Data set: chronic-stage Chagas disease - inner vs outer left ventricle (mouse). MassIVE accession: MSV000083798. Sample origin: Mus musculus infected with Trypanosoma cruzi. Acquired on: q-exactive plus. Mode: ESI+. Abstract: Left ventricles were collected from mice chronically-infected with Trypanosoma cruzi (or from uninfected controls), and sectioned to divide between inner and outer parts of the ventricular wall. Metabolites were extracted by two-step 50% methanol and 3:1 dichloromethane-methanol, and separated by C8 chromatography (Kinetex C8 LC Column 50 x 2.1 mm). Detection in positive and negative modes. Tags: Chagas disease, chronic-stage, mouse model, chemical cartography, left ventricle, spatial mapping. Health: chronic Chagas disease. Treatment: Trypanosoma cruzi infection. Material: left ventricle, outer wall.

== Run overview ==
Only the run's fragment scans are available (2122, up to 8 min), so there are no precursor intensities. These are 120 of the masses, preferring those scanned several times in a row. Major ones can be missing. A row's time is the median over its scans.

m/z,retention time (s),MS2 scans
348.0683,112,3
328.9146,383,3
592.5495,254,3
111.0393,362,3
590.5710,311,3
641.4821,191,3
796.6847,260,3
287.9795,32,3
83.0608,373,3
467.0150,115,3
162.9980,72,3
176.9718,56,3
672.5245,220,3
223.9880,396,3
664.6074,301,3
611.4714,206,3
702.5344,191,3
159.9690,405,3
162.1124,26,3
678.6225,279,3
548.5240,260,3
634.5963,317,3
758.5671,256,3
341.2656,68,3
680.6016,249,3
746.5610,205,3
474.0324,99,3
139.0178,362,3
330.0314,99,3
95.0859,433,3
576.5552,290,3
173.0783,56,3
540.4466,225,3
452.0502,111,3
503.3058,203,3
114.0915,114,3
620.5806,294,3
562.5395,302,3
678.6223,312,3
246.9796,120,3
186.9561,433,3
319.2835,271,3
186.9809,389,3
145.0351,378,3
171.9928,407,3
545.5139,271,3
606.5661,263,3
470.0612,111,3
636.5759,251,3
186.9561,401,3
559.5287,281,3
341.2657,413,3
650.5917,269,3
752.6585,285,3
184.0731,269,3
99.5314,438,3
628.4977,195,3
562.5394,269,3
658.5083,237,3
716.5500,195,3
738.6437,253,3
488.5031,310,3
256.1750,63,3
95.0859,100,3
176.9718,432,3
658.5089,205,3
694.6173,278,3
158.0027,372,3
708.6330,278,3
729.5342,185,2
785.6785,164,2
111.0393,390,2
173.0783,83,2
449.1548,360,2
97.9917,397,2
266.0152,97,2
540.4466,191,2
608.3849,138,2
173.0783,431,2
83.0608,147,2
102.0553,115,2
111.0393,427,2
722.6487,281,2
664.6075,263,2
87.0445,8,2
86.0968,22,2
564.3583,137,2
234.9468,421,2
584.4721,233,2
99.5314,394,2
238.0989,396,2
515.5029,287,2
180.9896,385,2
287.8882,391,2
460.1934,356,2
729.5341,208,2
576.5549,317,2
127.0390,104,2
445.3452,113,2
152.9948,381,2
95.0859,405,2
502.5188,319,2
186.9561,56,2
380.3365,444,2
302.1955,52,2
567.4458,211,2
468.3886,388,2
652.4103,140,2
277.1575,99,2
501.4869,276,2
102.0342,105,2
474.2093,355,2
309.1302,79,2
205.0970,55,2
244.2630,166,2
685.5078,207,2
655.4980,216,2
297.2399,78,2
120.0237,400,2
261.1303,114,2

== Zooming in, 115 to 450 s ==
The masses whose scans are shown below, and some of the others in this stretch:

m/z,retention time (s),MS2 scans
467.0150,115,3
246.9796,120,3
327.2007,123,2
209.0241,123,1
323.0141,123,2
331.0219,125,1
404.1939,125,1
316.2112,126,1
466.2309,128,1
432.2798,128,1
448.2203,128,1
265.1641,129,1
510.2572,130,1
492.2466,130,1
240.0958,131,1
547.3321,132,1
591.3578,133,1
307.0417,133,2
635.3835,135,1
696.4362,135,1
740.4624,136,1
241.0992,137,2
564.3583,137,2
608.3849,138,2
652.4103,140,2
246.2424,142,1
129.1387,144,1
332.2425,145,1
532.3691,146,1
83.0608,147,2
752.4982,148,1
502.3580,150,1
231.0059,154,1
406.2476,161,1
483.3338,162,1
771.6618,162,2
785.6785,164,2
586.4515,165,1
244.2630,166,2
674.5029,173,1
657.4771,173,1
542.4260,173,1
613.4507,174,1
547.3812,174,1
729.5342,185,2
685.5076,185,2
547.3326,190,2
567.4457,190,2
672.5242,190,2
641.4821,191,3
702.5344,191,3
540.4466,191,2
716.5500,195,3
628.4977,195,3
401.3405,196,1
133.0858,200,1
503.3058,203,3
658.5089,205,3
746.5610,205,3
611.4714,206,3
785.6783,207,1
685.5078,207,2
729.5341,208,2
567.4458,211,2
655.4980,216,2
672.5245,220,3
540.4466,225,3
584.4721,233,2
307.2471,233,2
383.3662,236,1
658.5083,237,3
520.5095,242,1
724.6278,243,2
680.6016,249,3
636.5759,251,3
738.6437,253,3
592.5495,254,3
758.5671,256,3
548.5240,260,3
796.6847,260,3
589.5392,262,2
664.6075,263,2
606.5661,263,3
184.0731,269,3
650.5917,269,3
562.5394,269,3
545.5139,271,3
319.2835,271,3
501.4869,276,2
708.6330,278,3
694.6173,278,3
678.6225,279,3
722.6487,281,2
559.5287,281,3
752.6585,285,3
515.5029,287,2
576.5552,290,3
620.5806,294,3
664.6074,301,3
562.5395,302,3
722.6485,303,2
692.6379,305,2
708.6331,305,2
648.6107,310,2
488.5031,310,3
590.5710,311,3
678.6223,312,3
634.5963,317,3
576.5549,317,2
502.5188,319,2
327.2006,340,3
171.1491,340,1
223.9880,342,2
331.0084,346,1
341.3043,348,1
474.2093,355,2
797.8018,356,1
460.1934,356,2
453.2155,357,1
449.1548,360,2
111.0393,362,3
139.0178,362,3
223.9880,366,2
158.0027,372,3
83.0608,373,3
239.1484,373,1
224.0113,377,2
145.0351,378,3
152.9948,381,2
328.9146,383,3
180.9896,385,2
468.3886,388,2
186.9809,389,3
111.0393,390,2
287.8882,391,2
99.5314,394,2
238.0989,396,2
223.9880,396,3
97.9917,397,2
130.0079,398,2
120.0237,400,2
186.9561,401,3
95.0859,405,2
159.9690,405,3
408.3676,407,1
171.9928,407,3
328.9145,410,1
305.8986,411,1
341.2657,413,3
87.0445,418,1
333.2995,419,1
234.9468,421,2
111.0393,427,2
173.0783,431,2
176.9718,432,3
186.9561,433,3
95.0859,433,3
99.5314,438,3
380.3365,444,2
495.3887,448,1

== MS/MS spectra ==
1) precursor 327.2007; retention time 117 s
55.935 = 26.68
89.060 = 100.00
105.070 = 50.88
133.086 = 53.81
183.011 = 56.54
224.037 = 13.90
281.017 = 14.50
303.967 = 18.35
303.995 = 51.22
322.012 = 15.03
[M+H]+ of C14H30O8; best candidate, uncertain: heptaethylene glycol, OCCOCCOCCOCCOCCOCCOCCO. Much of the strong signal is not assigned to this ion.

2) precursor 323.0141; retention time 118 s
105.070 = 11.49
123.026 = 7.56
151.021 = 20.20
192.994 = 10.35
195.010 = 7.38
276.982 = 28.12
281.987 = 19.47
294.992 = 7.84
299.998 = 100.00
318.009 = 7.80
Probably not a sample metabolite as such: iron adduct ion, FeC12H15N2O3S+.

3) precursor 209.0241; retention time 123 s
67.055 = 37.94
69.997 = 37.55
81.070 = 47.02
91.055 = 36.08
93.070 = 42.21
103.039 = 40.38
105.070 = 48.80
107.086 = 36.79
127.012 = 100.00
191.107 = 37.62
Ion C8H10NaO3S+, likely [M+Na]+ of C8H10O3S; structure open. Class: Benzene and substituted derivatives. Another ion of the same compound would help confirm this.

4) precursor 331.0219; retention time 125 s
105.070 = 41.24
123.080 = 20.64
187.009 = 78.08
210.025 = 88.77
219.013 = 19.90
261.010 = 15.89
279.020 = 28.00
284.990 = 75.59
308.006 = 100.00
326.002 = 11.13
By mass alone: 123.080 C8H11O+, 105.070 C8H9+.

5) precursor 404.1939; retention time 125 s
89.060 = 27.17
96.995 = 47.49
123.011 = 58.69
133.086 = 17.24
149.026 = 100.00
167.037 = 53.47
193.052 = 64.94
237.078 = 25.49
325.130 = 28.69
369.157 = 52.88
By mass alone: 89.060 C4H9O2+.

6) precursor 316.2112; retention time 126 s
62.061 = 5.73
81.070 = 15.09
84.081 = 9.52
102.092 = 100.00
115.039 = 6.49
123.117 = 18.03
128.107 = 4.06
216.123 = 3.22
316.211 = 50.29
Peaks explained: 123.117 C9H15+, 115.039 C5H7O3+, 102.092 C5H12NO+, 84.081 C5H10N+, 81.070 C6H9+, 62.061 C2H8NO+. Ion C16H30NO5+, likely [M+H]+ of C16H29NO5; structure open.
Structure candidates for C16H29NO5 [M+H]+, most likely first:
- 0.11 COC(=O)CCC(=O)OCCN1C(C)(C)CC(O)CC1(C)C
- 0.03 CC1(C)CC(OC(=O)CCCC(=O)O)CC(C)(C)N1CCO (in silico)
- 0.03 COC(=O)CCC(=O)OC1CC(C)(C)N(CCO)C(C)(C)C1 (in silico)
- 0.83 not listed

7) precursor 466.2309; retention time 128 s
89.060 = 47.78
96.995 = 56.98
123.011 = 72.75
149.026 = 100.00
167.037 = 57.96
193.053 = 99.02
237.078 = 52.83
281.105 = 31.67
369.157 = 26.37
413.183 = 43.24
By mass alone: 89.060 C4H9O2+.

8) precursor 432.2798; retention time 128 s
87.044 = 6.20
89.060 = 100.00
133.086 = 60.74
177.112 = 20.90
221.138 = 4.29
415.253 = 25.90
[M+NH4]+ of C18H38O10, probably Nonaethylene glycol, OCCOCCOCCOCCOCCOCCOCCOCCOCCO.
Structure candidates for C18H38O10 [M+NH4]+, most likely first:
- 0.88 Nonaethylene glycol, OCCOCCOCCOCCOCCOCCOCCOCCOCCO
- 0.12 not listed

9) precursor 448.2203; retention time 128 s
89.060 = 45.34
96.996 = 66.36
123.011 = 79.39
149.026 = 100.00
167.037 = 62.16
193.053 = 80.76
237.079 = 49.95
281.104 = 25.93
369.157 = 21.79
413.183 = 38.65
By mass alone: 89.060 C4H9O2+.

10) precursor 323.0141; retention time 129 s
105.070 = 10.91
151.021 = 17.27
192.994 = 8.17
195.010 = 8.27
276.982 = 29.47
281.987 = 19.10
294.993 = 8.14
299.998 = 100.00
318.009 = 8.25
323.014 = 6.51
Probably not a sample metabolite as such: iron adduct ion, FeC12H15N2O3S+.

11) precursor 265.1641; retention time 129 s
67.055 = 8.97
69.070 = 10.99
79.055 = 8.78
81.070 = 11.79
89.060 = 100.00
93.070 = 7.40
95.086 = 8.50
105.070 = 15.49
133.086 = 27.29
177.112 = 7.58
Ion C12H25O6+, likely [M+H]+ of C12H24O6; structure open.
Structure candidates for C12H24O6 [M+H]+, most likely first:
- 0.40 18-Crown-6, C1COCCOCCOCCOCCOCCO1
- 0.04 15-methyl-1,4,7,10,13-pentaoxacyclohexadecan-15-ol, CC1(O)COCCOCCOCCOCCOC1
- 0.03 OCC(CO)C1COCCOCCOCCOC1
- 0.53 not listed

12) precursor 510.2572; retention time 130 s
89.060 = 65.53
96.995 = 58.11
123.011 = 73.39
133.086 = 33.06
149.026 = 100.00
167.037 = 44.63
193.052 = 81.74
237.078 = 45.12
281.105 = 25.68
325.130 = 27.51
By mass alone: 89.060 C4H9O2+.

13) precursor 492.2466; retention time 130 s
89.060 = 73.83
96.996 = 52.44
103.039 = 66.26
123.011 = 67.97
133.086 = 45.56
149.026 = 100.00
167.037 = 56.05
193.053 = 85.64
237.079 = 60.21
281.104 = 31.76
By mass alone: 103.039 C4H7O3+, 89.060 C4H9O2+.

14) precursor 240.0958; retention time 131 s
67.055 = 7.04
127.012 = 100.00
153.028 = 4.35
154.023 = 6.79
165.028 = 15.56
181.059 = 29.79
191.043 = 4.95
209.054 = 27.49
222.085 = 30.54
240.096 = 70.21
Mass differences fit H2O to 222.085, CH5N to 209.054. Best ion formula, uncertain: C13H17ClNO+. The selected precursor is its M+2 isotope peak.

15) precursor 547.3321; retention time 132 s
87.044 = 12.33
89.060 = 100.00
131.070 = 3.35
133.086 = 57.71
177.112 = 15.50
Likely dodecaethylene glycol, OCCOCCOCCOCCOCCOCCOCCOCCOCCOCCOCCOCCO or a close isomer (C24H50O13, [M+H]+).
Structure candidates for C24H50O13 [M+H]+, most likely first:
- 0.42 dodecaethylene glycol, OCCOCCOCCOCCOCCOCCOCCOCCOCCOCCOCCOCCO
- 0.58 not listed

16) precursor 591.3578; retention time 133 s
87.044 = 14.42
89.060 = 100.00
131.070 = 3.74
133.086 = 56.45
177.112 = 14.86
Putatively HO-PEG13-OH (C26H54O14, [M+H]+): OCCOCCOCCOCCOCCOCCOCCOCCOCCOCCOCCOCCOCCO

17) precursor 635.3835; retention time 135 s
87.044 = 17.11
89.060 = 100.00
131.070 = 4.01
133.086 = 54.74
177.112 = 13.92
[M+H]+ of C28H58O15, probably HO-PEG14-OH, OCCOCCOCCOCCOCCOCCOCCOCCOCCOCCOCCOCCOCCOCCO. Class: Organooxygen compounds.
Structure candidates for C28H58O15 [M+H]+, most likely first:
- 0.83 HO-PEG14-OH, OCCOCCOCCOCCOCCOCCOCCOCCOCCOCCOCCOCCOCCOCCO
- 0.17 not listed

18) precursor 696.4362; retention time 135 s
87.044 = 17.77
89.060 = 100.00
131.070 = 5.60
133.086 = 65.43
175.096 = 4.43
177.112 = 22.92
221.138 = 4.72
[M+NH4]+ of C30H62O16, probably HO-PEG15-OH, OCCOCCOCCOCCOCCOCCOCCOCCOCCOCCOCCOCCOCCOCCOCCO.
Structure candidates for C30H62O16 [M+NH4]+, most likely first:
- 0.89 HO-PEG15-OH, OCCOCCOCCOCCOCCOCCOCCOCCOCCOCCOCCOCCOCCOCCOCCO
- 0.11 not listed

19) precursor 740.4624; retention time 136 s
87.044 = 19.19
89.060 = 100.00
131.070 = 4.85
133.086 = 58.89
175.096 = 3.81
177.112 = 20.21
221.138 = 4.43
Fragment formulas: 221.138 C10H21O5+, 131.070 C6H11O3+, 89.060 C4H9O2+, 87.044 C4H7O2+. [M+NH4]+ of C32H66O17, probably HO-PEG16-OH, OCCOCCOCCOCCOCCOCCOCCOCCOCCOCCOCCOCCOCCOCCOCCOCCO. Class: Organooxygen compounds.
Structure candidates for C32H66O17 [M+NH4]+, most likely first:
- 0.84 HO-PEG16-OH, OCCOCCOCCOCCOCCOCCOCCOCCOCCOCCOCCOCCOCCOCCOCCOCCO
- 0.16 not listed

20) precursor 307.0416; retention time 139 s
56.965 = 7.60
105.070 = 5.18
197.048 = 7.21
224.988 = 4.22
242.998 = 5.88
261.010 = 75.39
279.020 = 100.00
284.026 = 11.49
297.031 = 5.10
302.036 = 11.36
Reads as metal adduct ion.

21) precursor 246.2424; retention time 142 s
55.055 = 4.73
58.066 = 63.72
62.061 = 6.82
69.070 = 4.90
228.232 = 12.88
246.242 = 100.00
Assigned product ions: 228.232 C14H30NO+, 62.061 C2H8NO+, 58.066 C3H8N+. Ion C14H32NO2+, likely [M+H]+ of C14H31NO2; structure open.
Structure candidates for C14H31NO2 [M+H]+, most likely first:
- 0.21 2-hydroxy-N,N-dimethyldodecan-1-amine oxide, CCCCCCCCCCC(O)C[N+](C)(C)[O-]
- 0.79 not listed

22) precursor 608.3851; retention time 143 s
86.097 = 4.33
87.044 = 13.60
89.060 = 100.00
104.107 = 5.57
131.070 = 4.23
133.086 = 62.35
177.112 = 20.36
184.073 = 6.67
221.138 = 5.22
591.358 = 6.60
Elutes with scan 16, and the two masses fit one molecule, C26H54O14, as [M+H]+ there and [M+NH4]+ here. That would make the ion C26H58NO14+.

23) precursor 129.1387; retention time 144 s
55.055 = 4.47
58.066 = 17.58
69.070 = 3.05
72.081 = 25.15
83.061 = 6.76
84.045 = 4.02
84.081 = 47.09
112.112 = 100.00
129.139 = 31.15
Ion C7H17N2+, likely [M+H]+ of C7H16N2; structure open.
Structure candidates for C7H16N2 [M+H]+, most likely first:
- 0.23 3-pyrrolidin-1-ylpropan-1-amine, NCCCN1CCCC1
- 0.77 not listed

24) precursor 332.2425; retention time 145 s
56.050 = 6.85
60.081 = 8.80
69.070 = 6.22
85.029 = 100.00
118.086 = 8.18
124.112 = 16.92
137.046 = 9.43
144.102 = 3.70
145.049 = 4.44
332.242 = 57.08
acylcarnitine; CAR 10:0;O; C17H33NO5; [M+H]+.

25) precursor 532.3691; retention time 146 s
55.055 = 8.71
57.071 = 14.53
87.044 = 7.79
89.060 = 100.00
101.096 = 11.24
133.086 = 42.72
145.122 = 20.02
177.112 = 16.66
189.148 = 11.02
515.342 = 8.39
Fragments: 145.122 C8H17O2+, 101.096 C6H13O+, 89.060 C4H9O2+, 57.071 C4H9+. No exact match. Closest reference: dodecaethylene glycol, OCCOCCOCCOCCOCCOCCOCCOCCOCCOCCOCCOCCO ([M+NH4]+ 564.3590), shifted by -31.9898 (-O2). 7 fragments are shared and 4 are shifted. So [M+NH4]+ of C24H50O11. Treat the relationship as a lead only.

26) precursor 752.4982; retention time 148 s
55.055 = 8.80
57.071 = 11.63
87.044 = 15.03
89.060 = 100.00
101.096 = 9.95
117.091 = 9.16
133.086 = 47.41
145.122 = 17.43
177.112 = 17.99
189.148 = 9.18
Ion C34H74NO16+, likely [M+NH4]+ of C34H70O16; structure open. Class: Organooxygen compounds.
Structure candidates for C34H70O16 [M+NH4]+, most likely first:
- 0.48 CCCCOCCOCCOCCOCCOCCOCCOCCOCCOCCOCCOCCOCCOCCOCCOCCO
- 0.05 CC(C)COCCOCCOCCOCCOCCOCCOCCOCCOCCOCCOCCOCCOCCOCCOCCO
- 0.47 not listed

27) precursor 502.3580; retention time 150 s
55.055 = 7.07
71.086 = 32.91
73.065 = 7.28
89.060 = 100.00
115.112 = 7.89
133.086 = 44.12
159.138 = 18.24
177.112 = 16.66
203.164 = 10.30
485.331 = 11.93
Fragments: 485.331 C23H49O10+, 203.164 C11H23O3+, 159.138 C9H19O2+, 115.112 C7H15O+, 89.060 C4H9O2+, 71.086 C5H11+. Ion C23H52NO10+, likely [M+NH4]+ of C23H48O10; structure open. Class: Organooxygen compounds.
Structure candidates for C23H48O10 [M+NH4]+, most likely first:
- 0.34 CCCCCOCCOCCOCCOCCOCCOCCOCCOCCOCCO
- 0.15 CC(C)CCOCCOCCOCCOCCOCCOCCOCCOCCOCCO
- 0.11 CCC(C)COCCOCCOCCOCCOCCOCCOCCOCCOCCO
- 0.40 not listed

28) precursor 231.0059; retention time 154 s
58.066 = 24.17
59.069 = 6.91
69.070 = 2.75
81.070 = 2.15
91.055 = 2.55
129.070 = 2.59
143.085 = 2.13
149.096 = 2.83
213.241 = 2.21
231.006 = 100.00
By mass alone: 91.055 C7H7+.

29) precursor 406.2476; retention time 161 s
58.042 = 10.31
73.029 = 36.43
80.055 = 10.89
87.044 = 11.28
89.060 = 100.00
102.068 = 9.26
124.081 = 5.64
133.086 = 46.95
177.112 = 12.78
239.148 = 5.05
By mass alone: 89.060 C4H9O2+, 87.044 C4H7O2+, 73.029 C3H5O2+.

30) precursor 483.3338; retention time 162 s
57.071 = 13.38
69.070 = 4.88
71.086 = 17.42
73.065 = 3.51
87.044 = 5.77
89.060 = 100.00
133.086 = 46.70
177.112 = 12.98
By mass alone: 89.060 C4H9O2+, 87.044 C4H7O2+, 71.086 C5H11+, 57.071 C4H9+. Tentative formulas, best first: C24H51O7S+ 0.08.

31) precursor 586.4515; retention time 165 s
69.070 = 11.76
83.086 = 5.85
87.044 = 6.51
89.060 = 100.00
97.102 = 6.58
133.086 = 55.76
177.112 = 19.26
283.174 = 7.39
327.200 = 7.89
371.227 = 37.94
Fragments: 371.227 C16H35O9+, 283.174 C12H27O7+, 89.060 C4H9O2+, 69.070 C5H9+. Ion C29H64NO10+, likely [M+NH4]+ of C29H60O10; structure open.

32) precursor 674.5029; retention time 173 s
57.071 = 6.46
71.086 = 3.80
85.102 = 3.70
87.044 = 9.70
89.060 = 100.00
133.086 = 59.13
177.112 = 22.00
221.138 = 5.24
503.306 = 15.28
Ion C33H72NO12+, likely [M+NH4]+ of C33H68O12; structure open. Class: Organooxygen compounds.
Structure candidates for C33H68O12 [M+NH4]+, most likely first:
- 0.26 CCCCCCCCCCCOCCOCCOCCOCCOCCOCCOCCOCCOCCOCCOCCO
- 0.04 CCCCCCCCCC(C)OCCOCCOCCOCCOCCOCCOCCOCCOCCOCCOCCO (in silico)
- 0.70 not listed

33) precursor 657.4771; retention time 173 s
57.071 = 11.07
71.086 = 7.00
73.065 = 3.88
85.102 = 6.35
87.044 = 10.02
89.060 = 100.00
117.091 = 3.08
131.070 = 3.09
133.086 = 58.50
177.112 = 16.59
Comes out with scan 32, and together they fit one molecule, C33H68O12, as [M+NH4]+ there and [M+H]+ here. Peaks explained: 89.060 C4H9O2+, 87.044 C4H7O2+, 57.071 C4H9+. [M+H]+ of C33H68O12; a weak lead is CCCCCCCCCCCOCCOCCOCCOCCOCCOCCOCCOCCOCCOCCOCCO or something close to it.

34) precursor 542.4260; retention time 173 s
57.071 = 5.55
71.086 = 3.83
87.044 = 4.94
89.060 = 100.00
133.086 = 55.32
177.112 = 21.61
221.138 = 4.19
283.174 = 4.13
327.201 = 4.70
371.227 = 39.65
Assigned product ions: 371.227 C16H35O9+, 89.060 C4H9O2+, 87.044 C4H7O2+, 57.071 C4H9+. Ion C27H60NO9+, likely [M+NH4]+ of C27H56O9; structure open.
Structure candidates for C27H56O9 [M+NH4]+, most likely first:
- 0.18 CCCCCCCCCCCOCCOCCOCCOCCOCCOCCOCCOCCO
- 0.10 CCCCCCCCCC(C)OCCOCCOCCOCCOCCOCCOCCOCCO (in silico)
- 0.04 CCCCCCCCC(CC)OCCOCCOCCOCCOCCOCCOCCOCCO (in silico)
- 0.68 not listed

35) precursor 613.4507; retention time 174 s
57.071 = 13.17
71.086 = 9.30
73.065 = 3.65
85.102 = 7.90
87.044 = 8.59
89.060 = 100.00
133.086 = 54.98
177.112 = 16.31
Assigned ions: 89.060 C4H9O2+, 87.044 C4H7O2+, 85.102 C6H13+, 71.086 C5H11+, 57.071 C4H9+. Composition C31H65O11+; not identified further.

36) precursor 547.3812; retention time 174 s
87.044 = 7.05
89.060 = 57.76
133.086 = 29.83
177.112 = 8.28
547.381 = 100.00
Appears at about the same time as scan 34, and the two masses fit one molecule, C27H56O9, as [M+NH4]+ there and [M+Na]+ here. That would make the ion C27H56NaO9+.

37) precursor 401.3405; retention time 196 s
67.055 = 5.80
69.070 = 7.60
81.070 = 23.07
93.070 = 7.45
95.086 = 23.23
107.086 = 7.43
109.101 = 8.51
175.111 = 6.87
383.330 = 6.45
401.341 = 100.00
Assigned ions: 109.101 C8H13+, 95.086 C7H11+, 81.070 C6H9+, 69.070 C5H9+. Ion C27H45O2+, likely [M+H]+ of C27H44O2; structure open. Class: Steroids and steroid derivatives.

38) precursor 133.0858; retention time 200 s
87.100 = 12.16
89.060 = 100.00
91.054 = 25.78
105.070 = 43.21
Composition C6H13O3+; not identified further. Possibly formed in the source.

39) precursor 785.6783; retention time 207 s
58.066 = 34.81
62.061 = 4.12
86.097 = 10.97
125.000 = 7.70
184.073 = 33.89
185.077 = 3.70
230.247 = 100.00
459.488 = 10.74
By mass alone: 86.097 C5H12N+, 58.066 C3H8N+.

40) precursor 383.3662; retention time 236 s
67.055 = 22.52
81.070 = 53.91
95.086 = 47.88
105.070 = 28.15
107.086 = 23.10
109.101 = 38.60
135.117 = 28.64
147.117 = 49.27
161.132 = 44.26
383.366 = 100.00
Fragment formulas: 147.117 C11H15+, 95.086 C7H11+, 81.070 C6H9+. Composition C28H47+; not identified further. Class: Steroids and steroid derivatives.
Structure candidates, most likely first:
- 0.26 Campesterol, CC(C)C(C)CCC(C)C1CCC2C3CC=C4CC(O)CCC4(C)C3CCC12C as [M+H-H2O]+
- 0.04 6alpha-hydroxycampestanol, CC(C)C(C)CCC(C)C1CCC2C3CC(O)C4CC(O)CCC4(C)C3CCC12C as [M+H-2H2O]+
- 0.70 not listed

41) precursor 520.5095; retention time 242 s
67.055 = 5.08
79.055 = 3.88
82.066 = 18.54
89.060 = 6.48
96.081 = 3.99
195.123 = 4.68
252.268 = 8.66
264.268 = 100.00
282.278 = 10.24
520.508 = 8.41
Lipid: Cer 18:1;O2/16:0 (C34H67NO3, [M+H-H2O]+).

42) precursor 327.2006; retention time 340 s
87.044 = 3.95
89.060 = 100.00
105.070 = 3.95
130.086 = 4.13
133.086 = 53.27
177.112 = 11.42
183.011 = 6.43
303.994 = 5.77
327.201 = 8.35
C14H30O8, seen as [M+H]+; assigned to heptaethylene glycol, OCCOCCOCCOCCOCCOCCOCCO. Class: Organooxygen compounds.
Structure candidates for C14H30O8 [M+H]+, most likely first:
- 0.96 heptaethylene glycol, OCCOCCOCCOCCOCCOCCOCCO
- 0.04 not listed

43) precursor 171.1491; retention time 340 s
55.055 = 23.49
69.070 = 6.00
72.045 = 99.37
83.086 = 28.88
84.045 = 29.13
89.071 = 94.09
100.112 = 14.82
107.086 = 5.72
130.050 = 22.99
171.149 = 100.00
Ion C9H19N2O+, likely [M+H]+ of C9H18N2O; structure open.
Structure candidates for C9H18N2O [M+H]+, most likely first:
- 0.10 3-Cyclohexyl-1,1-dimethylurea, CN(C)C(=O)NC1CCCCC1
- 0.90 not listed

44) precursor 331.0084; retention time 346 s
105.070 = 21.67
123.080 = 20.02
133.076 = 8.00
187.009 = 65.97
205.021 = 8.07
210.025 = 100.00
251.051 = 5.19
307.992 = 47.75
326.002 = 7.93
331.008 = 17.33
By mass alone: 123.080 C8H11O+, 105.070 C8H9+.

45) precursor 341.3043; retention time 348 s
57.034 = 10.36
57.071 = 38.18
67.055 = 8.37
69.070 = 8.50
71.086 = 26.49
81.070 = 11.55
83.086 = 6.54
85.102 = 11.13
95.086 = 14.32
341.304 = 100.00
Composition C21H41O3+; not identified further. Class: Glycerolipids.

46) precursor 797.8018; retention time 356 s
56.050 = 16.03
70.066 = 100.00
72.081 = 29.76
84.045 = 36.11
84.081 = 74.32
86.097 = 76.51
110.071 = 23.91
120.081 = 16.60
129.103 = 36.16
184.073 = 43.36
By mass alone: 129.103 C6H13N2O+, 86.097 C5H12N+, 84.081 C5H10N+, 84.045 C4H6NO+, 70.066 C4H8N+.

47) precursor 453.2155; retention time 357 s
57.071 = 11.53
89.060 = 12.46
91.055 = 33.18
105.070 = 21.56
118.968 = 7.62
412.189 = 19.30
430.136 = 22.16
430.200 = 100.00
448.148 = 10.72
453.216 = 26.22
By mass alone: 105.070 C8H9+, 91.055 C7H7+, 89.060 C4H9O2+, 57.071 C4H9+.

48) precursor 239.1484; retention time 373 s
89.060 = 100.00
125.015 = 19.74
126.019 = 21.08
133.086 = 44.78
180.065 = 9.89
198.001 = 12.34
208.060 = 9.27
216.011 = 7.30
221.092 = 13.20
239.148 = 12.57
Composition C10H23O6+; not identified further. Possibly formed in the source.

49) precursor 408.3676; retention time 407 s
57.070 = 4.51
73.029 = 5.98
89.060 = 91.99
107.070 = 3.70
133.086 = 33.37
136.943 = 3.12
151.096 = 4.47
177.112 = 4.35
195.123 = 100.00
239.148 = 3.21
Ion C22H50NO5+, likely [M+NH4]+ of C22H46O5; structure open. Class: Organooxygen compounds.
Structure candidates for C22H46O5 [M+NH4]+, most likely first:
- 0.54 2-[2-[2-(2-tetradecoxyethoxy)ethoxy]ethoxy]ethanol, CCCCCCCCCCCCCCOCCOCCOCCOCCO
- 0.46 not listed

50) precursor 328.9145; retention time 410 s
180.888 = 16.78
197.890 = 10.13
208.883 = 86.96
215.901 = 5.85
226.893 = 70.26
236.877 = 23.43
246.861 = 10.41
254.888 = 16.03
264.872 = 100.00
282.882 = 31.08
Reads as inorganic or metal-containing ion.

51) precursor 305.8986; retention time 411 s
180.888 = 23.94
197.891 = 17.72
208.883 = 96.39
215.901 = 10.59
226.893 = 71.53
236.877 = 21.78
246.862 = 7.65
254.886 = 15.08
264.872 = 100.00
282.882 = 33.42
Reads as inorganic or metal-containing ion.

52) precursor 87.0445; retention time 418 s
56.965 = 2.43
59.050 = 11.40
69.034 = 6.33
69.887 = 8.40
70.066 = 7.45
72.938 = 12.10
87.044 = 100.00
Mass differences fit H2O to 69.034, CO to 59.050. By mass alone: 69.034 C4H5O+, 59.050 C3H7O+.

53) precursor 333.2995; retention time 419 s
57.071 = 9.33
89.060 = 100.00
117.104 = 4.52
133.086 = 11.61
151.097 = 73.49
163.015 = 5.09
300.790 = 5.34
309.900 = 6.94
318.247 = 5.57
Fragment formulas: 151.097 C6H15O4+, 57.071 C4H9+. Ion C19H41O4+, likely [M+H]+ of C19H40O4; structure open. Class: Organooxygen compounds.
Structure candidates for C19H40O4 [M+H]+, most likely first:
- 0.56 2-[2-(2-tridecoxyethoxy)ethoxy]ethanol, CCCCCCCCCCCCCOCCOCCOCCO
- 0.44 not listed

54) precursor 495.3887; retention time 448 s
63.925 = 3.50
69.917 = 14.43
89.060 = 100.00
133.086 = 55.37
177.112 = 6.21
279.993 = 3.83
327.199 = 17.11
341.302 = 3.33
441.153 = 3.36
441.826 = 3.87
Best ion formula, uncertain: C26H55O8+. Another ion of the same compound would help confirm this.

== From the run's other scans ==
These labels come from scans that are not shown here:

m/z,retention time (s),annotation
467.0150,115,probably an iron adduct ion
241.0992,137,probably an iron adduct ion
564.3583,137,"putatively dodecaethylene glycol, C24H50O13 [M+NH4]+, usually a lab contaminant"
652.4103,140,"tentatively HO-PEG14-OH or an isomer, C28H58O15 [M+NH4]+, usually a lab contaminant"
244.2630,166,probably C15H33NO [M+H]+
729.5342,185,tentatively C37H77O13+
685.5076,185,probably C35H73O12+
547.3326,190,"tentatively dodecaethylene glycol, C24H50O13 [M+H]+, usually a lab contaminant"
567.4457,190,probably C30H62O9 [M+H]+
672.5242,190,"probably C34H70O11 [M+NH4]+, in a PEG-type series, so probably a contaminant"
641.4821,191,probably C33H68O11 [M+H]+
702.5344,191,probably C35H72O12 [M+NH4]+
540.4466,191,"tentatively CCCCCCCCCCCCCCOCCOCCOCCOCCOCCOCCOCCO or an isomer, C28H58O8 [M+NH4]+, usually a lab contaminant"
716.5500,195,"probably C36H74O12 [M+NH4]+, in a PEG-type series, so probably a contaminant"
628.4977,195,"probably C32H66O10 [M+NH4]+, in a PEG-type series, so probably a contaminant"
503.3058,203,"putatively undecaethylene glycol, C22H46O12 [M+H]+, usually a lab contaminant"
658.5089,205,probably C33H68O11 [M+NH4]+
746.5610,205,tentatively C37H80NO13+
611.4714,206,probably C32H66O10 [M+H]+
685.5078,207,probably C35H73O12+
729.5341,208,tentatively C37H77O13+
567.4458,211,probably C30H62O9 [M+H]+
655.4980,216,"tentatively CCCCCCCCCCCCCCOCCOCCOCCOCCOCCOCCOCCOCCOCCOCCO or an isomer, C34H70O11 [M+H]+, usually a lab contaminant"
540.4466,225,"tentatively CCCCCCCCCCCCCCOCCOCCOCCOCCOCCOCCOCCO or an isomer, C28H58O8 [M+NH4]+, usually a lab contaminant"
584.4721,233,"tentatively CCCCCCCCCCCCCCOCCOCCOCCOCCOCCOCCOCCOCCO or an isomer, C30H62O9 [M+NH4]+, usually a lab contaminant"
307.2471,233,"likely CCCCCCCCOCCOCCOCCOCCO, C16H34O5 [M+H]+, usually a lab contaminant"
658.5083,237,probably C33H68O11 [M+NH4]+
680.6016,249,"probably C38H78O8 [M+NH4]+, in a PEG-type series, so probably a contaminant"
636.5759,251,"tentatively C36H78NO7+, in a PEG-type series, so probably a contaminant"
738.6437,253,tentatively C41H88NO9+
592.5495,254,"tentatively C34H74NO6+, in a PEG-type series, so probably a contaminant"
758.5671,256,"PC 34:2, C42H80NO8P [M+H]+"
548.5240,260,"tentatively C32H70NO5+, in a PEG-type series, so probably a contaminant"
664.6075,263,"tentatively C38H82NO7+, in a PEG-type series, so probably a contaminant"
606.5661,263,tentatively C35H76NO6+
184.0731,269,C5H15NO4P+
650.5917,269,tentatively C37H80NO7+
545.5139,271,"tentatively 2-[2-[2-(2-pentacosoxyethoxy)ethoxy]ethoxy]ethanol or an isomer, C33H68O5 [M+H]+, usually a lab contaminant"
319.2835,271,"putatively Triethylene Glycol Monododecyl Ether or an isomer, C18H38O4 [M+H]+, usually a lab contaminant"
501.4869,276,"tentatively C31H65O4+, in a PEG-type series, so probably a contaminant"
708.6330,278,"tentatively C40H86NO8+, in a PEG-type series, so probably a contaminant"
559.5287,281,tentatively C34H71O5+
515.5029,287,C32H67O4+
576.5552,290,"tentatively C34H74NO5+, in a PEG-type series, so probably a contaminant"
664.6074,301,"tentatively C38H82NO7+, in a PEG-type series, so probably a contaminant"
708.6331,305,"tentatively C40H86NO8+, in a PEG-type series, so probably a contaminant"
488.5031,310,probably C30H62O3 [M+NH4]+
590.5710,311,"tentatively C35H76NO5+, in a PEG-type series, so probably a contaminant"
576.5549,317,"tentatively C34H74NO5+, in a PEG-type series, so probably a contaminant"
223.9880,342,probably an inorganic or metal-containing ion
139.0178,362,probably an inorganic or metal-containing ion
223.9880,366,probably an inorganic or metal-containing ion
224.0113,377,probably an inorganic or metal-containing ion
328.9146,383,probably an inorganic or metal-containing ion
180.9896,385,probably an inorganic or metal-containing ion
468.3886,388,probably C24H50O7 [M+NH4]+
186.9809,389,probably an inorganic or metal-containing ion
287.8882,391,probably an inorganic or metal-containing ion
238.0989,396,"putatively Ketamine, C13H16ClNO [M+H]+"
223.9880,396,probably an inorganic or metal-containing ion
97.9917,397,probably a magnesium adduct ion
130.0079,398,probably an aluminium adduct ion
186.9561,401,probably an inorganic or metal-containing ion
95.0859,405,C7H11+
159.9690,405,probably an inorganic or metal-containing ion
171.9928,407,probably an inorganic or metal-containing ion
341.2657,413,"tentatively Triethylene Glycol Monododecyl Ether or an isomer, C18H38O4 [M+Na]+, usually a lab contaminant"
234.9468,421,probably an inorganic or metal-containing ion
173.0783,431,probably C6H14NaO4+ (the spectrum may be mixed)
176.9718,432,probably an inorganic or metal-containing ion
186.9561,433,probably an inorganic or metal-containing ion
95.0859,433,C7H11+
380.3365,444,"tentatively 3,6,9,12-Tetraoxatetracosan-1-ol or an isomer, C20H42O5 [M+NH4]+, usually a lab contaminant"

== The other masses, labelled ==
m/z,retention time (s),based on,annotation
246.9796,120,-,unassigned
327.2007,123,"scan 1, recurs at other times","tentatively heptaethylene glycol, C14H30O8 [M+H]+ (the spectrum may be mixed), usually a lab contaminant (perhaps background, or a peak's tail)"
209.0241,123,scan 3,probably C8H10O3S [M+Na]+
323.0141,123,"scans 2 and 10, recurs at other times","probably an iron adduct ion (perhaps background, or a peak's tail)"
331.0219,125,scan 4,unassigned
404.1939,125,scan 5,unassigned
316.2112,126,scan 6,probably C16H29NO5 [M+H]+
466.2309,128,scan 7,unassigned
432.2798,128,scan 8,"likely Nonaethylene glycol, C18H38O10 [M+NH4]+, usually a lab contaminant"
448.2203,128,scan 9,unassigned
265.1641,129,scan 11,probably C12H24O6 [M+H]+
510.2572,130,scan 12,unassigned
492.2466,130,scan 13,unassigned
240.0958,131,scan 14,perhaps an isotope peak of C13H17ClNO+
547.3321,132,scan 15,"likely dodecaethylene glycol or an isomer, C24H50O13 [M+H]+, usually a lab contaminant"
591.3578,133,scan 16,"putatively HO-PEG13-OH, C26H54O14 [M+H]+, usually a lab contaminant"
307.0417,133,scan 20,probably a metal adduct ion
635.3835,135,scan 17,"likely HO-PEG14-OH, C28H58O15 [M+H]+, usually a lab contaminant"
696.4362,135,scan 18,"likely HO-PEG15-OH, C30H62O16 [M+NH4]+, usually a lab contaminant"
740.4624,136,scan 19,"likely HO-PEG16-OH, C32H66O17 [M+NH4]+, usually a lab contaminant"
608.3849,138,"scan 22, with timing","probably [M+NH4]+ of the molecule that gives 591.3578 (putatively HO-PEG13-OH), usually a lab contaminant"
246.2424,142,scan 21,probably C14H31NO2 [M+H]+
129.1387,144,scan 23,probably C7H16N2 [M+H]+
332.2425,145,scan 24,"CAR 10:0;O, C17H33NO5 [M+H]+"
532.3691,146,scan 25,"probably C24H50O11 [M+NH4]+, in a PEG-type series, so probably a contaminant"
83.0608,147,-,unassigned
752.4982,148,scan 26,"probably C34H70O16 [M+NH4]+, in a PEG-type series, so probably a contaminant"
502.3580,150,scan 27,"probably C23H48O10 [M+NH4]+, in a PEG-type series, so probably a contaminant"
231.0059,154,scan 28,unassigned
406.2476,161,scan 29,unassigned
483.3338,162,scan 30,unassigned
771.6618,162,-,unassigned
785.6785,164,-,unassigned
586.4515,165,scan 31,"probably C29H60O10 [M+NH4]+, in a PEG-type series, so probably a contaminant"
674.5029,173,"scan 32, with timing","probably [M+NH4]+ of the molecule that gives 657.4771 (C33H68O12), usually a lab contaminant"
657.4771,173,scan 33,"tentatively CCCCCCCCCCCOCCOCCOCCOCCOCCOCCOCCOCCOCCOCCOCCO or an isomer, C33H68O12 [M+H]+, usually a lab contaminant"
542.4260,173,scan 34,"probably C27H56O9 [M+NH4]+, in a PEG-type series, so probably a contaminant"
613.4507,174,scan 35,"C31H65O11+, in a PEG-type series, so probably a contaminant"
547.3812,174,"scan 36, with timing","probably [M+Na]+ of the molecule that gives 542.4260 (C27H56O9), in a PEG-type series, so probably a contaminant"
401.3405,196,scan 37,probably C27H44O2 [M+H]+
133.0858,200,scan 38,C6H13O3+
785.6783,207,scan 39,unassigned
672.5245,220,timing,"probably [M+NH4]+ of the molecule that gives 655.4980 (C34H70O11), usually a lab contaminant"
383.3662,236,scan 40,C28H47+
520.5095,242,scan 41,"Cer 18:1;O2/16:0, C34H67NO3 [M+H-H2O]+"
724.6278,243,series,"probably an ethoxylated polymer, in a series with steps of C2H4O"
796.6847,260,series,"probably an ethoxylated polymer, in a series with steps of C2H4O"
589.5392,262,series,"probably an ethoxylated polymer, in a series with steps of C2H4O"
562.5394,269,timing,"probably [M+NH4]+ of the molecule that gives 545.5139 (C33H68O5), usually a lab contaminant"
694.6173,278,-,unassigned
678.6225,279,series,"probably an ethoxylated polymer, in a series with steps of C2H4O"
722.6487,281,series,"probably an ethoxylated polymer, in a series with steps of C2H4O"
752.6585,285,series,"probably an ethoxylated polymer, in a series with steps of C2H4O"
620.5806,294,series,"probably an ethoxylated polymer, in a series with steps of C2H4O"
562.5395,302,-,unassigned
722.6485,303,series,"probably an ethoxylated polymer, in a series with steps of C2H4O"
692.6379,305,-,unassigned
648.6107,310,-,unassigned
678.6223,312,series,"probably an ethoxylated polymer, in a series with steps of C2H4O"
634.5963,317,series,"probably an ethoxylated polymer, in a series with steps of C2H4O"
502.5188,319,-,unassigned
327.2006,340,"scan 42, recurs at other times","heptaethylene glycol, C14H30O8 [M+H]+, usually a lab contaminant (perhaps background, or a peak's tail)"
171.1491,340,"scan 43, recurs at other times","probably C9H18N2O [M+H]+ (perhaps background, or a peak's tail)"
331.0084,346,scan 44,unassigned
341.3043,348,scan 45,C21H41O3+
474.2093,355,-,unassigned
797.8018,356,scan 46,unassigned
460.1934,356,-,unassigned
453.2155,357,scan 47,unassigned
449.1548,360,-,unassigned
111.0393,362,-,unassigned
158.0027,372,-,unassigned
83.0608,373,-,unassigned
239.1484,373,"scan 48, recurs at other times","C10H23O6+ (perhaps background, or a peak's tail)"
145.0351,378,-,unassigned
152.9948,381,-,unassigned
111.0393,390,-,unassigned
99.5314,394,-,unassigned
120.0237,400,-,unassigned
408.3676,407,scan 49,probably C22H46O5 [M+NH4]+
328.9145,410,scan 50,probably an inorganic or metal-containing ion
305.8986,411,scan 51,probably an inorganic or metal-containing ion
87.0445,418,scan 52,unassigned
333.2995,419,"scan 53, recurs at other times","probably C19H40O4 [M+H]+ (perhaps background, or a peak's tail)"
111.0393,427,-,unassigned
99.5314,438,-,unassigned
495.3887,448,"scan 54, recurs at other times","tentatively C26H55O8+ (perhaps background, or a peak's tail)"

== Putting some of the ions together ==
- At 133 s, 2 masses probably come from one molecule, putatively HO-PEG13-OH (C26H54O14), usually a lab contaminant: 591.3578 [M+H]+ and 608.3849 [M+NH4]+.
- At 173 s, 2 masses probably come from one molecule, tentatively CCCCCCCCCCCOCCOCCOCCOCCOCCOCCOCCOCCOCCOCCOCCO or an isomer (C33H68O12), usually a lab contaminant: 657.4771 [M+H]+ and 674.5029 [M+NH4]+.
- At 173 s, 2 masses probably come from one molecule, C27H56O9, in a PEG-type series, so probably a contaminant: 542.4260 [M+NH4]+ and 547.3812 [M+Na]+.
- At 216 s, 2 masses probably come from one molecule, tentatively CCCCCCCCCCCCCCOCCOCCOCCOCCOCCOCCOCCOCCOCCOCCO or an isomer (C34H70O11), usually a lab contaminant: 655.4980 [M+H]+ and 672.5245 [M+NH4]+.
- At 271 s, 2 masses probably come from one molecule, tentatively 2-[2-[2-(2-pentacosoxyethoxy)ethoxy]ethoxy]ethanol or an isomer (C33H68O5), usually a lab contaminant: 545.5139 [M+H]+ and 562.5394 [M+NH4]+.